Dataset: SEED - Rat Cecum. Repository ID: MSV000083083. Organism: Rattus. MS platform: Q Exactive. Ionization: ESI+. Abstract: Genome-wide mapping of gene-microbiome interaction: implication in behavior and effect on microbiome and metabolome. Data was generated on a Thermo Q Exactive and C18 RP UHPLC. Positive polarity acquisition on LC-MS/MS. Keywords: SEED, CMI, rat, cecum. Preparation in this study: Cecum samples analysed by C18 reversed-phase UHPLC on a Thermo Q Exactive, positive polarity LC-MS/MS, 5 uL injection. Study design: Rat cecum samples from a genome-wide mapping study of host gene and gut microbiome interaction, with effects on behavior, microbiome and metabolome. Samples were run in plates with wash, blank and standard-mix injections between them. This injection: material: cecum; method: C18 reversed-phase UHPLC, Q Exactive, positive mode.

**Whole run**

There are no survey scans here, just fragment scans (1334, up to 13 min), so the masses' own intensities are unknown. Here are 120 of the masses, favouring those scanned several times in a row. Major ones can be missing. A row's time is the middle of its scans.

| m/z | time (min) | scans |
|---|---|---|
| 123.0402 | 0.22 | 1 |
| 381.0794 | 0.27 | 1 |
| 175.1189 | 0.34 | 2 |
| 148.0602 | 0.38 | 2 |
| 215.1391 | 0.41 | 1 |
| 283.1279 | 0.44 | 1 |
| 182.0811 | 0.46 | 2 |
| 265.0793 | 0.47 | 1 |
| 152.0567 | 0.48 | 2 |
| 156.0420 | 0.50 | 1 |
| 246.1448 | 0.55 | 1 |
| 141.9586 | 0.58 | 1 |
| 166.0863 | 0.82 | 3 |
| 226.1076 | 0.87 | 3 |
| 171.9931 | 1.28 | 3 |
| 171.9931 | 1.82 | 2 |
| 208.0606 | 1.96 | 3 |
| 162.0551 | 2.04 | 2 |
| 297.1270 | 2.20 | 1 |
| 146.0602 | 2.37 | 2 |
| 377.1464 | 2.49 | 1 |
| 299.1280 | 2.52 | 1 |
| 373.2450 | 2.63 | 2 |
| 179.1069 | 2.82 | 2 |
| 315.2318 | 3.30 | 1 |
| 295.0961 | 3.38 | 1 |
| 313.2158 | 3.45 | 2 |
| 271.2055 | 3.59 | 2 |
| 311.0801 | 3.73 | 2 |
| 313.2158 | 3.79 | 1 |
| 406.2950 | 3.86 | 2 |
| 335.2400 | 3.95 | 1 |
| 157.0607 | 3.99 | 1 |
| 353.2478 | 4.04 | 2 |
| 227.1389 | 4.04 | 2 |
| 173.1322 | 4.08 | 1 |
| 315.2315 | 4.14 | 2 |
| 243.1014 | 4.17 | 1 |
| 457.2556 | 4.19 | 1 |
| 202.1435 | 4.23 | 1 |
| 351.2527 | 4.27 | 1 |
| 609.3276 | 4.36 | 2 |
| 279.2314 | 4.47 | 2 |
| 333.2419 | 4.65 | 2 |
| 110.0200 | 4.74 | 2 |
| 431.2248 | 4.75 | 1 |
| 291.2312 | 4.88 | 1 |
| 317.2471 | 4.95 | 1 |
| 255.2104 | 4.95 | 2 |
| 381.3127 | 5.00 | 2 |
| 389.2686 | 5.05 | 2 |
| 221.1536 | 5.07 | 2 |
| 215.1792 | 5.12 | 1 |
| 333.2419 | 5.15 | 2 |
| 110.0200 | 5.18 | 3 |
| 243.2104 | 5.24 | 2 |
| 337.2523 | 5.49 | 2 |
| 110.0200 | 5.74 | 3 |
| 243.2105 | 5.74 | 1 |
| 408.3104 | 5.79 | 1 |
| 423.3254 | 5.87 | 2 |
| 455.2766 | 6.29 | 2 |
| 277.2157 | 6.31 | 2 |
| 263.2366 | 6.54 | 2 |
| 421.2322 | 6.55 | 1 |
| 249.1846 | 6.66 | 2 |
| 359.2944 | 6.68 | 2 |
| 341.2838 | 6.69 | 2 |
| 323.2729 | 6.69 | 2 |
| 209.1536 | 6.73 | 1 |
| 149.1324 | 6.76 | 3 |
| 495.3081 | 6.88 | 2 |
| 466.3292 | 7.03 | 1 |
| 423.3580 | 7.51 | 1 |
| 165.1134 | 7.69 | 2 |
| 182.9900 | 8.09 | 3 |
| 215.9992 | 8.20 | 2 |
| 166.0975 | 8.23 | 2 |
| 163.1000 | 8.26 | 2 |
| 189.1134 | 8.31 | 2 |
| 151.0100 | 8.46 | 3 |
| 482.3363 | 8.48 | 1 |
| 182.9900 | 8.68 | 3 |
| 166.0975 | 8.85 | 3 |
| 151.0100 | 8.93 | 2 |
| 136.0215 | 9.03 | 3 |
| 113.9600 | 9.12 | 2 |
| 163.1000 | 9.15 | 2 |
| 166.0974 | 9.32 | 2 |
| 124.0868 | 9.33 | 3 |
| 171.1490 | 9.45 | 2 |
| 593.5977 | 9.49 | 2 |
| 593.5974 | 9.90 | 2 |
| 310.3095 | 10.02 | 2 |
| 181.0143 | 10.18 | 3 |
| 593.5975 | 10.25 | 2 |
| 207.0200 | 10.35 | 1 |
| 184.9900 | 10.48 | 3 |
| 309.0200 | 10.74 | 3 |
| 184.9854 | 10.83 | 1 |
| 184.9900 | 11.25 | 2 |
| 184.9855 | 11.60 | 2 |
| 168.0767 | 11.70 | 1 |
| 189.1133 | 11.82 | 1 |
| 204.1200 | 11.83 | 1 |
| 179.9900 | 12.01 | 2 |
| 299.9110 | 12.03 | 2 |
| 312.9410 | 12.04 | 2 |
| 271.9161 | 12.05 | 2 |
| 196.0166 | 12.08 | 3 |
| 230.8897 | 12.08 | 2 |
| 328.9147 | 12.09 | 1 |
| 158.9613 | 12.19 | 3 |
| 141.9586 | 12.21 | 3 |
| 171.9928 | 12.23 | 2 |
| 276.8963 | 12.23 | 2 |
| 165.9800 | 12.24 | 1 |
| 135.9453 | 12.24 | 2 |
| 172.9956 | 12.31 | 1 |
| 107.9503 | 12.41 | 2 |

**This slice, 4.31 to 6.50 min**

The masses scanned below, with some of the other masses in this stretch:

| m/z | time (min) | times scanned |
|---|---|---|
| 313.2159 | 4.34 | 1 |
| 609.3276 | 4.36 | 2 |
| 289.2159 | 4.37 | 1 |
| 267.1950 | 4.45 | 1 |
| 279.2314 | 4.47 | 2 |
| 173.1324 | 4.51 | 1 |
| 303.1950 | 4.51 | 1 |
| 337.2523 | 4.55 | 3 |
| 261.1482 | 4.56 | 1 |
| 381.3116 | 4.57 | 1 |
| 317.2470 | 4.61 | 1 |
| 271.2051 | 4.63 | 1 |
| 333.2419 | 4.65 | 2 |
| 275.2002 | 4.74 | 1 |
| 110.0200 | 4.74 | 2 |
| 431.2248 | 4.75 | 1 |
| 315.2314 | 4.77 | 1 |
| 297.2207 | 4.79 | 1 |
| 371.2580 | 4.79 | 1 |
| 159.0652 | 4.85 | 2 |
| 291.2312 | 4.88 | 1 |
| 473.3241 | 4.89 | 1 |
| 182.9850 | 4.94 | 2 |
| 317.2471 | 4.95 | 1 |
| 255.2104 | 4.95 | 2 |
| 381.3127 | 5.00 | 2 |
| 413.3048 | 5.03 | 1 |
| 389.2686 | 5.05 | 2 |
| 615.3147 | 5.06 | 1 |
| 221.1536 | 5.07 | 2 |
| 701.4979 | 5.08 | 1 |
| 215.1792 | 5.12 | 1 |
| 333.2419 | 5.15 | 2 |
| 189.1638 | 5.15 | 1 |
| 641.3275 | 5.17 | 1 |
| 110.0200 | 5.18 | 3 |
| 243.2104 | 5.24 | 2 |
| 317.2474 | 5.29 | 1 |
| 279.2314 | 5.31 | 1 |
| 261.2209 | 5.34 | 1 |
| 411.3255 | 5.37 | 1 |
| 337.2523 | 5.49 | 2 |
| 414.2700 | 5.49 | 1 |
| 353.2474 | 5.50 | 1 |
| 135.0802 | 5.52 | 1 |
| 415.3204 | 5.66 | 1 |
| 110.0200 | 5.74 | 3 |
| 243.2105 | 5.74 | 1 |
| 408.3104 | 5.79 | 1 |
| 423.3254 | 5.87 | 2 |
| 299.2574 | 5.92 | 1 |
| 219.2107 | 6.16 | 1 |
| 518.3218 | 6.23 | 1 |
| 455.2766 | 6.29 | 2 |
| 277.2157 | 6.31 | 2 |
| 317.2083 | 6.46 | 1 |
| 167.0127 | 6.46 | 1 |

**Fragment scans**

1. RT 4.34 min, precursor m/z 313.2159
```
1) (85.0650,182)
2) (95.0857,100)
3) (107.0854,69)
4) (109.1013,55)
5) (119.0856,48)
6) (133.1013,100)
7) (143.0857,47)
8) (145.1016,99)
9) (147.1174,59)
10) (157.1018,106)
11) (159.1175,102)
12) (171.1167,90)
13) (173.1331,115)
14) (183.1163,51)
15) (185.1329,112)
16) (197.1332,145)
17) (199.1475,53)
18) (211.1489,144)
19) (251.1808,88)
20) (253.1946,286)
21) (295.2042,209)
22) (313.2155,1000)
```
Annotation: The ion is C21H29O2+.
Peak assignments: 313.2155 precursor; 253.1946 C19H25+; 211.1489 C16H19+; 199.1475 C15H19+; 197.1332 C15H17+; 185.1329 C14H17+; 183.1163 C14H15+; 173.1331 C13H17+; 171.1167 C13H15+; 159.1175 C12H15+; 157.1018 C12H13+; 147.1174 C11H15+; 145.1016 C11H13+; 143.0857 C11H11+; 133.1013 C10H13+; 119.0856 C9H11+; 109.1013 C8H13+; 107.0854 C8H11+; 95.0857 C7H11+; 85.0650 C5H9O+
Structure candidates, most likely first: dydrogesterone, CC(=O)C1CCC2C3C=CC4=CC(=O)CCC4(C)C3CCC12C as [M+H]+: 0.10; 11alpha,12alpha-Epoxy-5beta-pregnane-3,20-dione, CC(=O)C1CCC2C3CCC4CC(=O)CCC4(C)C3C3OC3C12C as [M+H-H2O]+: 0.07; CC(=O)C1CCC2C3=CCC4CC(=O)CCC4(C)C3CC(O)C12C as [M+H-H2O]+ (in silico): 0.03; none of these: 0.80

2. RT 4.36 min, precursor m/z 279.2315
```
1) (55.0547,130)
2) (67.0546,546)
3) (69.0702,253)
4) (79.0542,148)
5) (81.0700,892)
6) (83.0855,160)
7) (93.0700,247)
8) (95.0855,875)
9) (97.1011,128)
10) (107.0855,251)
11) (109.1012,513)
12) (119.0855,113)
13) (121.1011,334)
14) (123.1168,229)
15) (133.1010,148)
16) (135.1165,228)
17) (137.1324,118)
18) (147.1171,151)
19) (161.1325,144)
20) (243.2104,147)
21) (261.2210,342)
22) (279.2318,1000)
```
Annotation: The ion is C18H31O2+. Class: Fatty Acyls.
Peak assignments: 279.2318 precursor; 261.2210 C18H29O+; 243.2104 C18H27+; 161.1325 C12H17+; 147.1171 C11H15+; 137.1324 C10H17+; 135.1165 C10H15+; 133.1010 C10H13+; 123.1168 C9H15+; 121.1011 C9H13+; 119.0855 C9H11+; 109.1012 C8H13+; 107.0855 C8H11+; 97.1011 C7H13+; 95.0855 C7H11+; 93.0700 C7H9+; 83.0855 C6H11+; 81.0700 C6H9+; 79.0542 C6H7+; 69.0702 C5H9+; 67.0546 C5H7+; 55.0547 C4H7+

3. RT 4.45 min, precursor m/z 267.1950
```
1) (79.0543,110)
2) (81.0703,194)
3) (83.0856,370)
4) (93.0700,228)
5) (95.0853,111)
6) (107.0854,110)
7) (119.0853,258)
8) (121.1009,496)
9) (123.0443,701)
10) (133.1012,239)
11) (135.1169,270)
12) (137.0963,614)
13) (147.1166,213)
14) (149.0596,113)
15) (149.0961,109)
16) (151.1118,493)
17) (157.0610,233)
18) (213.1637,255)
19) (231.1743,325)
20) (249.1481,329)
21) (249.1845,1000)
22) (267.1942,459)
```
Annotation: The ion is C16H27O3+.
Peak assignments: 267.1942 precursor; 249.1845 C16H25O2+; 231.1743 C16H23O+; 213.1637 C16H21+; 151.1118 C10H15O+; 149.0961 C10H13O+; 147.1166 C11H15+; 137.0963 C9H13O+; 135.1169 C10H15+; 133.1012 C10H13+; 123.0443 C7H7O2+; 121.1009 C9H13+; 119.0853 C9H11+; 107.0854 C8H11+; 95.0853 C7H11+; 93.0700 C7H9+; 83.0856 C6H11+; 81.0703 C6H9+; 79.0543 C6H7+

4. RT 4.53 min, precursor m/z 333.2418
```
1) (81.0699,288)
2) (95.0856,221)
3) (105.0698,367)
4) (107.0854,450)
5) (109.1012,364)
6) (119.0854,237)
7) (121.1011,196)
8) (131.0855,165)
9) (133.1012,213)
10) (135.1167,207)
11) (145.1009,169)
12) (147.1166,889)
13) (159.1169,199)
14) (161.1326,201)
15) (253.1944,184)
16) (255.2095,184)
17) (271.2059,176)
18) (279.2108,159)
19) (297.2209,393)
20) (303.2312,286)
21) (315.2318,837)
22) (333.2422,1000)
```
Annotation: C21H33O3+; most likely C21H32O3 as [M+H]+. No structure assigned. Class: Steroids and steroid derivatives.
Peak assignments: 333.2422 precursor; 315.2318 C21H31O2+; 303.2312 C20H31O2+; 297.2209 C21H29O+; 279.2108 C21H27+; 271.2059 C19H27O+; 253.1944 C19H25+; 161.1326 C12H17+; 159.1169 C12H15+; 147.1166 C11H15+; 145.1009 C11H13+; 135.1167 C10H15+; 133.1012 C10H13+; 131.0855 C10H11+; 121.1011 C9H13+; 119.0854 C9H11+; 109.1012 C8H13+; 107.0854 C8H11+; 105.0698 C8H9+; 95.0856 C7H11+; 81.0699 C6H9+

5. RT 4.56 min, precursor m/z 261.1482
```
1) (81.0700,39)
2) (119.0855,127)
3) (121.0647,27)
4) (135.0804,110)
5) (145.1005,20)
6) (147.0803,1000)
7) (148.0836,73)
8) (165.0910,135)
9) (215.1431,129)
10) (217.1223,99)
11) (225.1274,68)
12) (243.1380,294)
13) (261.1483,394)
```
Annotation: The ion is C16H21O3+.
Peak assignments: 261.1483 precursor; 243.1380 C16H19O2+; 225.1274 C16H17O+; 217.1223 C14H17O2+; 215.1431 C15H19O+; 165.0910 C10H13O2+; 147.0803 C10H11O+; 135.0804 C9H11O+; 119.0855 C9H11+

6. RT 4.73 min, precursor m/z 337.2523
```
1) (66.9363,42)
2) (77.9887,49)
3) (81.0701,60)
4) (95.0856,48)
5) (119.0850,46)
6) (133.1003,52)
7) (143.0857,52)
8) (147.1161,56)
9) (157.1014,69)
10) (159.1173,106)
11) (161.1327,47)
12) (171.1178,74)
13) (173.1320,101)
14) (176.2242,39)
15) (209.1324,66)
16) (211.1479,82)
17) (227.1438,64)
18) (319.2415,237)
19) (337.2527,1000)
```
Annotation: Best ion formula, uncertain: C24H33O+.
Peak assignments: 337.2527 precursor; 319.2415 C24H31+; 227.1438 C16H19O+; 211.1479 C16H19+; 209.1324 C16H17+; 173.1320 C13H17+; 161.1327 C12H17+; 159.1173 C12H15+; 157.1014 C12H13+; 147.1161 C11H15+; 143.0857 C11H11+; 133.1003 C10H13+; 119.0850 C9H11+; 95.0856 C7H11+; 81.0701 C6H9+

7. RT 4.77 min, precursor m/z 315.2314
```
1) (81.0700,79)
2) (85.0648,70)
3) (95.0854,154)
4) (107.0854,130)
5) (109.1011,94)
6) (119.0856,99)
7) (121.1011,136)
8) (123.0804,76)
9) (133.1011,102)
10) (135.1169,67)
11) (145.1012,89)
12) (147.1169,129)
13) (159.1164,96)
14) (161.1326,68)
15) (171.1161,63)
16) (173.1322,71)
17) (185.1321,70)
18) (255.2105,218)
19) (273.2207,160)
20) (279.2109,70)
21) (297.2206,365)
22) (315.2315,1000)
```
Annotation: The ion is C21H31O2+. Class: Steroids and steroid derivatives.
Peak assignments: 315.2315 precursor; 297.2206 C21H29O+; 279.2109 C21H27+; 273.2207 C19H29O+; 255.2105 C19H27+; 185.1321 C14H17+; 173.1322 C13H17+; 171.1161 C13H15+; 161.1326 C12H17+; 159.1164 C12H15+; 147.1169 C11H15+; 145.1012 C11H13+; 135.1169 C10H15+; 133.1011 C10H13+; 123.0804 C8H11O+; 121.1011 C9H13+; 119.0856 C9H11+; 109.1011 C8H13+; 107.0854 C8H11+; 95.0854 C7H11+; 85.0648 C5H9O+; 81.0700 C6H9+

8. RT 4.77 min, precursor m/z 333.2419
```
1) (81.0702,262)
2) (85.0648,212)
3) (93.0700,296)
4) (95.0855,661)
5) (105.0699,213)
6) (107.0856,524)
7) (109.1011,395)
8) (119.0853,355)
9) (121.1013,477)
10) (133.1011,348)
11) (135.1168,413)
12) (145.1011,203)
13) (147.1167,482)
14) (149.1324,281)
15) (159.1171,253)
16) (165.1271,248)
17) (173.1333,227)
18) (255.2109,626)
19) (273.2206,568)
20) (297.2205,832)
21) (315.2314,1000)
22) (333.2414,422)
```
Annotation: C21H33O3+; most likely C21H32O3 as [M+H]+. No structure assigned.
Peak assignments: 333.2414 precursor; 315.2314 C21H31O2+; 297.2205 C21H29O+; 273.2206 C19H29O+; 255.2109 C19H27+; 173.1333 C13H17+; 165.1271 C11H17O+; 159.1171 C12H15+; 149.1324 C11H17+; 147.1167 C11H15+; 145.1011 C11H13+; 135.1168 C10H15+; 133.1011 C10H13+; 121.1013 C9H13+; 119.0853 C9H11+; 109.1011 C8H13+; 107.0856 C8H11+; 105.0699 C8H9+; 95.0855 C7H11+; 93.0700 C7H9+; 85.0648 C5H9O+; 81.0702 C6H9+
Structure candidates for C21H32O3 [M+H]+, most likely first: Alfaxalone, CC(=O)C1CCC2C3CCC4CC(O)CCC4(C)C3C(=O)CC12C: 0.24; CC(=O)C1CCC2C3CCC4CCC(O)CC4(C)C3C(=O)CC12C: 0.06; CC(=O)C1CCC2C3CCC4CCCC(O)C4(C)C3C(=O)CC12C: 0.05; CC(=O)C1CCC2C3CCC4CC(O)C(=O)CC4(C)C3CCC12C: 0.05; CC(=O)C1CCC2(C)C(CCC3C4CCC(=O)OC4(C)CCC32)C1 (in silico): 0.03; none of these: 0.57

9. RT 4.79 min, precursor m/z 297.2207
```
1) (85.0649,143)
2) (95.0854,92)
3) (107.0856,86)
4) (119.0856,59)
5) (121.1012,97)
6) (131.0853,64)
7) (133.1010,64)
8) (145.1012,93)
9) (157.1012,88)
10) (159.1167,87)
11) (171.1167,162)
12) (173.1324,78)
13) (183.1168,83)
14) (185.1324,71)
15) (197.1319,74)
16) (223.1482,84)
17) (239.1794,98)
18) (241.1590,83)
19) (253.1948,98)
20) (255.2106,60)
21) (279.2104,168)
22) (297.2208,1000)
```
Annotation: The ion is C21H29O+. Class: Steroids and steroid derivatives.
Peak assignments: 297.2208 precursor; 279.2104 C21H27+; 255.2106 C19H27+; 253.1948 C19H25+; 241.1590 C17H21O+; 239.1794 C18H23+; 223.1482 C17H19+; 197.1319 C15H17+; 185.1324 C14H17+; 183.1168 C14H15+; 173.1324 C13H17+; 171.1167 C13H15+; 159.1167 C12H15+; 157.1012 C12H13+; 145.1012 C11H13+; 133.1010 C10H13+; 131.0853 C10H11+; 121.1012 C9H13+; 119.0856 C9H11+; 107.0856 C8H11+; 95.0854 C7H11+; 85.0649 C5H9O+

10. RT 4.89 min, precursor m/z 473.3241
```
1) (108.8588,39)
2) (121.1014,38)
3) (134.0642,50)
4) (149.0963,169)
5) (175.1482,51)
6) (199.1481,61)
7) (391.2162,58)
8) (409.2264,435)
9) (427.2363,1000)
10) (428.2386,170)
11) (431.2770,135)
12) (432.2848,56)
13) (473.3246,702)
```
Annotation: Best ion formula, uncertain: C29H45O5+. This scan alone may not settle the call. Much of the strong signal is not assigned to this ion.

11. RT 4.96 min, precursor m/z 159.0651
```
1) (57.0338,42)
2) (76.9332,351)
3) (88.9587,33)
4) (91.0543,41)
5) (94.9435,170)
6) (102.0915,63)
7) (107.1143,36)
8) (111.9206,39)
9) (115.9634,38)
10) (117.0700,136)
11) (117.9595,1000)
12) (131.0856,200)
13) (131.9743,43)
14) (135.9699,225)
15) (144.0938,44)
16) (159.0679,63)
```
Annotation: Reads as inorganic or metal-containing ion. This scan alone may not settle the call.

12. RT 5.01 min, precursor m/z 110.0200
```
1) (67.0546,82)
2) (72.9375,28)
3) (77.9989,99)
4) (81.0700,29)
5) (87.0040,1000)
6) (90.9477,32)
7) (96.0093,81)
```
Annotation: Reads as inorganic or metal-containing ion. This scan alone may not settle the call.

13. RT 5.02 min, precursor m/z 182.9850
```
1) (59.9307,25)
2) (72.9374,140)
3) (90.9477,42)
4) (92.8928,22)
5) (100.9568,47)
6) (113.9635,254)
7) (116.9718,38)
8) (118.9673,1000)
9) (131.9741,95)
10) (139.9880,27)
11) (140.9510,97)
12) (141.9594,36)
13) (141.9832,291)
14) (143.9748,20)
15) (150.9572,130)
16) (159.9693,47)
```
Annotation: Reads as inorganic or metal-containing ion.

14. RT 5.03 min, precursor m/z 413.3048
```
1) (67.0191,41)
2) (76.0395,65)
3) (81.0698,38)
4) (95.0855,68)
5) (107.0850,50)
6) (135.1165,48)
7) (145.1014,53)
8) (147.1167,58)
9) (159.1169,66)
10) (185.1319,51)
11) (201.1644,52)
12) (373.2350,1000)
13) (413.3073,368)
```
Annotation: The ion is C27H41O3+. This scan alone may not settle the call. Much of the strong signal is not assigned to this ion.

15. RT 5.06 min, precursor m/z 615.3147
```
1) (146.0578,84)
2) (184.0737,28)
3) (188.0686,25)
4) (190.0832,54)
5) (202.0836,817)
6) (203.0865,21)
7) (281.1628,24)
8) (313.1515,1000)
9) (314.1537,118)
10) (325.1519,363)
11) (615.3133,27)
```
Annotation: Likely Urobilinogen, CCC1=C(C)C(Cc2[nH]c(Cc3[nH]c(CC4NC(=O)C(C)=C4CC)c(C)c3CCC(=O)O)c(CCC(=O)O)c2C)NC1=O (C33H44N4O6, [M+Na]+). Class: Tetrapyrroles and derivatives.
Peak assignments: 615.3133 precursor; 325.1519 C17H22N2NaO3+; 202.0836 C10H13NNaO2+; 190.0832 C9H13NNaO2+; 146.0578 C7H9NNaO+
Structure candidates for C33H44N4O6 [M+Na]+, most likely first: Urobilinogen, CCC1=C(C)C(Cc2[nH]c(Cc3[nH]c(CC4NC(=O)C(C)=C4CC)c(C)c3CCC(=O)O)c(CCC(=O)O)c2C)NC1=O: 0.74; CCC1=C(C)C(Cc2[nH]c(Cc3[nH]c(CC4NC(=O)C(CC)=C4C)c(C)c3CCC(=O)O)c(CCC(=O)O)c2C)NC1=O: 0.08; none of these: 0.18

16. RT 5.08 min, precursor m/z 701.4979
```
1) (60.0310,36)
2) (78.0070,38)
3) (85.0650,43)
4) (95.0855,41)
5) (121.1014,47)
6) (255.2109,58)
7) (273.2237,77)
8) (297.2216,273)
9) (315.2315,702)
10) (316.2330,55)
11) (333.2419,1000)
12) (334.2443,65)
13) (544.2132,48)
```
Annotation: Best ion formula, uncertain: C42H69O8+. Class: Steroids and steroid derivatives.
Peak assignments: 333.2419 C21H33O3+; 315.2315 C21H31O2+; 297.2216 C21H29O+; 255.2109 C19H27+; 121.1014 C9H13+; 95.0855 C7H11+; 85.0650 C5H9O+

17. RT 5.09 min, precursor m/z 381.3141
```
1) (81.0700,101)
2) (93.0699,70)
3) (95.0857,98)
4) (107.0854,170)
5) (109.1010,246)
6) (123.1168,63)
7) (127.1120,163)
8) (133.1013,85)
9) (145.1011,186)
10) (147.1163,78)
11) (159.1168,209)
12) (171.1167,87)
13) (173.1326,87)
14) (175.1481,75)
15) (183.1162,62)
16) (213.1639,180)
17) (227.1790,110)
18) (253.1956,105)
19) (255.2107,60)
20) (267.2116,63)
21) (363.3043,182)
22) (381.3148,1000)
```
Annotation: Tentatively CC(C)C(=O)CCC(C)C1C(O)CC2C3CC=C4CC(O)CCC4(C)C3CCC21C or a related isomer (C27H44O3, [M+H-2H2O]+). Class: Steroids and steroid derivatives.
Peak assignments: 381.3148 precursor; 363.3043 C27H39+; 267.2116 C20H27+; 255.2107 C19H27+; 253.1956 C19H25+; 227.1790 C17H23+; 213.1639 C16H21+; 183.1162 C14H15+; 175.1481 C13H19+; 173.1326 C13H17+; 171.1167 C13H15+; 159.1168 C12H15+; 147.1163 C11H15+; 145.1011 C11H13+; 133.1013 C10H13+; 127.1120 C8H15O+; 123.1168 C9H15+; 109.1010 C8H13+; 107.0854 C8H11+; 95.0857 C7H11+; 93.0699 C7H9+; 81.0700 C6H9+

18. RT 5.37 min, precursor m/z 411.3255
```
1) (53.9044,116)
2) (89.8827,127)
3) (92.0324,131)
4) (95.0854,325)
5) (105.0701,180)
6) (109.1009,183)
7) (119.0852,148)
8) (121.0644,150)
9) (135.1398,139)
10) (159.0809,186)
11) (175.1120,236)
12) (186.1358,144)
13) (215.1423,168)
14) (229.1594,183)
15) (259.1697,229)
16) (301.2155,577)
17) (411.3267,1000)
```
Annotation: Best ion formula, uncertain: C28H43O2+.
Peak assignments: 411.3267 precursor; 301.2155 C20H29O2+; 259.1697 C17H23O2+; 229.1594 C16H21O+; 215.1423 C15H19O+; 175.1120 C12H15O+; 159.0809 C11H11O+; 121.0644 C8H9O+; 119.0852 C9H11+; 109.1009 C8H13+; 105.0701 C8H9+; 95.0854 C7H11+

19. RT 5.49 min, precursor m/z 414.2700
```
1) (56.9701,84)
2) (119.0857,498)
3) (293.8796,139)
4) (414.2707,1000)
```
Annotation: Best ion formula, uncertain: C24H38NaO4+. What was isolated is the M+1 isotope of that ion.

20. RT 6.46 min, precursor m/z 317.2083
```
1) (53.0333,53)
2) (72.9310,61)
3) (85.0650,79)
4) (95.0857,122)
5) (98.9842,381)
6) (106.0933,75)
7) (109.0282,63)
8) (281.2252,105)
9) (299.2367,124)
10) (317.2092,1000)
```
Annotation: Fragments with one fitting formula: 109.0282 C6H5O2+, 95.0857 C7H11+, 85.0650 C5H9O+.

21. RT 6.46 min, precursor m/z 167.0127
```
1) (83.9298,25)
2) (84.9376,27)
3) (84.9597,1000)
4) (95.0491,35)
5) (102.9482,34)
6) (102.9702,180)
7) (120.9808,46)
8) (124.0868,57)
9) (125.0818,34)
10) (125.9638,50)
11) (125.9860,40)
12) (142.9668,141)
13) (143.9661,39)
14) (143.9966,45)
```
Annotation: Reads as inorganic or metal-containing ion.

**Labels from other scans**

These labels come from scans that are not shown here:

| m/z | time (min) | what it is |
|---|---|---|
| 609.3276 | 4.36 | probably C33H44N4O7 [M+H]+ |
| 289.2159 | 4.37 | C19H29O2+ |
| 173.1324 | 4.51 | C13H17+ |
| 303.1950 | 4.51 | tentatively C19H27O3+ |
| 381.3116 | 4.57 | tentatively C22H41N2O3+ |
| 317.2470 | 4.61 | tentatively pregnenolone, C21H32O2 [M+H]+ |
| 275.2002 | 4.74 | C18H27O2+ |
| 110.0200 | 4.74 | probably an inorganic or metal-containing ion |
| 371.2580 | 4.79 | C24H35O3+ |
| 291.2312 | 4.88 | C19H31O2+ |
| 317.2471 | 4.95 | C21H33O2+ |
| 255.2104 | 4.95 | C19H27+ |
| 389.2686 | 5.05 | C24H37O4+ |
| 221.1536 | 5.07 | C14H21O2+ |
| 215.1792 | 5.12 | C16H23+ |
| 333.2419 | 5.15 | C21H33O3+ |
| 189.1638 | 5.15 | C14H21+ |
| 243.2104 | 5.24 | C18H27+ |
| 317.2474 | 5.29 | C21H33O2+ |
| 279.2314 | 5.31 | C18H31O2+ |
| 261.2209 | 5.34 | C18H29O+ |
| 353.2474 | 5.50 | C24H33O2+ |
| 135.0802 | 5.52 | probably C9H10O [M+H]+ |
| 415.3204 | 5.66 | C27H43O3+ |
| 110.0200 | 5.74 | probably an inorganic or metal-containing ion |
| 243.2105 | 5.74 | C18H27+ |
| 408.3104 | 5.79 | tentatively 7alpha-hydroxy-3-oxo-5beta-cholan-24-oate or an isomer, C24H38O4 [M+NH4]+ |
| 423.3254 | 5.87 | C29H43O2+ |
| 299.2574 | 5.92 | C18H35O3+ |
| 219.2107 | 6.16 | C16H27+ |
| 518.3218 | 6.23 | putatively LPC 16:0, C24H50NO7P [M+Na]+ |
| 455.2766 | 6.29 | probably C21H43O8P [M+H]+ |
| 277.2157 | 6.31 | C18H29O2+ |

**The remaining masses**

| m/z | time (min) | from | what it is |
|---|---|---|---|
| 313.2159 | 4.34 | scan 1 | C21H29O2+ |
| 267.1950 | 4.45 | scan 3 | C16H27O3+ |
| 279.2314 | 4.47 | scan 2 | C18H31O2+ |
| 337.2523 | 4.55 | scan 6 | tentatively C24H33O+ |
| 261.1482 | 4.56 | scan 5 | C16H21O3+ |
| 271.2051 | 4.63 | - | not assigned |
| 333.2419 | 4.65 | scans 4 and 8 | probably C21H32O3 [M+H]+ |
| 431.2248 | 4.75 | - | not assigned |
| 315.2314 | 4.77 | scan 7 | C21H31O2+ |
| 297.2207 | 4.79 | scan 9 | C21H29O+ |
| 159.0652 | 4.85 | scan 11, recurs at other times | probably an inorganic or metal-containing ion (perhaps background, or a peak's tail) |
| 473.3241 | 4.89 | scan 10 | tentatively C29H45O5+ (the spectrum may be mixed) |
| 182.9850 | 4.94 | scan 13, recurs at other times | probably an inorganic or metal-containing ion (perhaps background, or a peak's tail) |
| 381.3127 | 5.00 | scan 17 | tentatively CC(C)C(=O)CCC(C)C1C(O)CC2C3CC=C4CC(O)CCC4(C)C3CCC21C or an isomer, C27H44O3 [M+H-2H2O]+ |
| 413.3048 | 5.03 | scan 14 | probably C27H41O3+ (the spectrum may be mixed) |
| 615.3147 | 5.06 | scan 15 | likely Urobilinogen, C33H44N4O6 [M+Na]+ |
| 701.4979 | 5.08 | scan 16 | tentatively C42H69O8+ |
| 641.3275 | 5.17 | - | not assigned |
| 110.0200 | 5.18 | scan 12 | probably an inorganic or metal-containing ion |
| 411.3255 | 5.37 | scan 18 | tentatively C28H43O2+ |
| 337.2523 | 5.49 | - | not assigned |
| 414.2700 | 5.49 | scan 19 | perhaps an isotope peak of C24H38NaO4+ |
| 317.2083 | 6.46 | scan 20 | not assigned |
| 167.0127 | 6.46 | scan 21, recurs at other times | probably an inorganic or metal-containing ion (perhaps background, or a peak's tail) |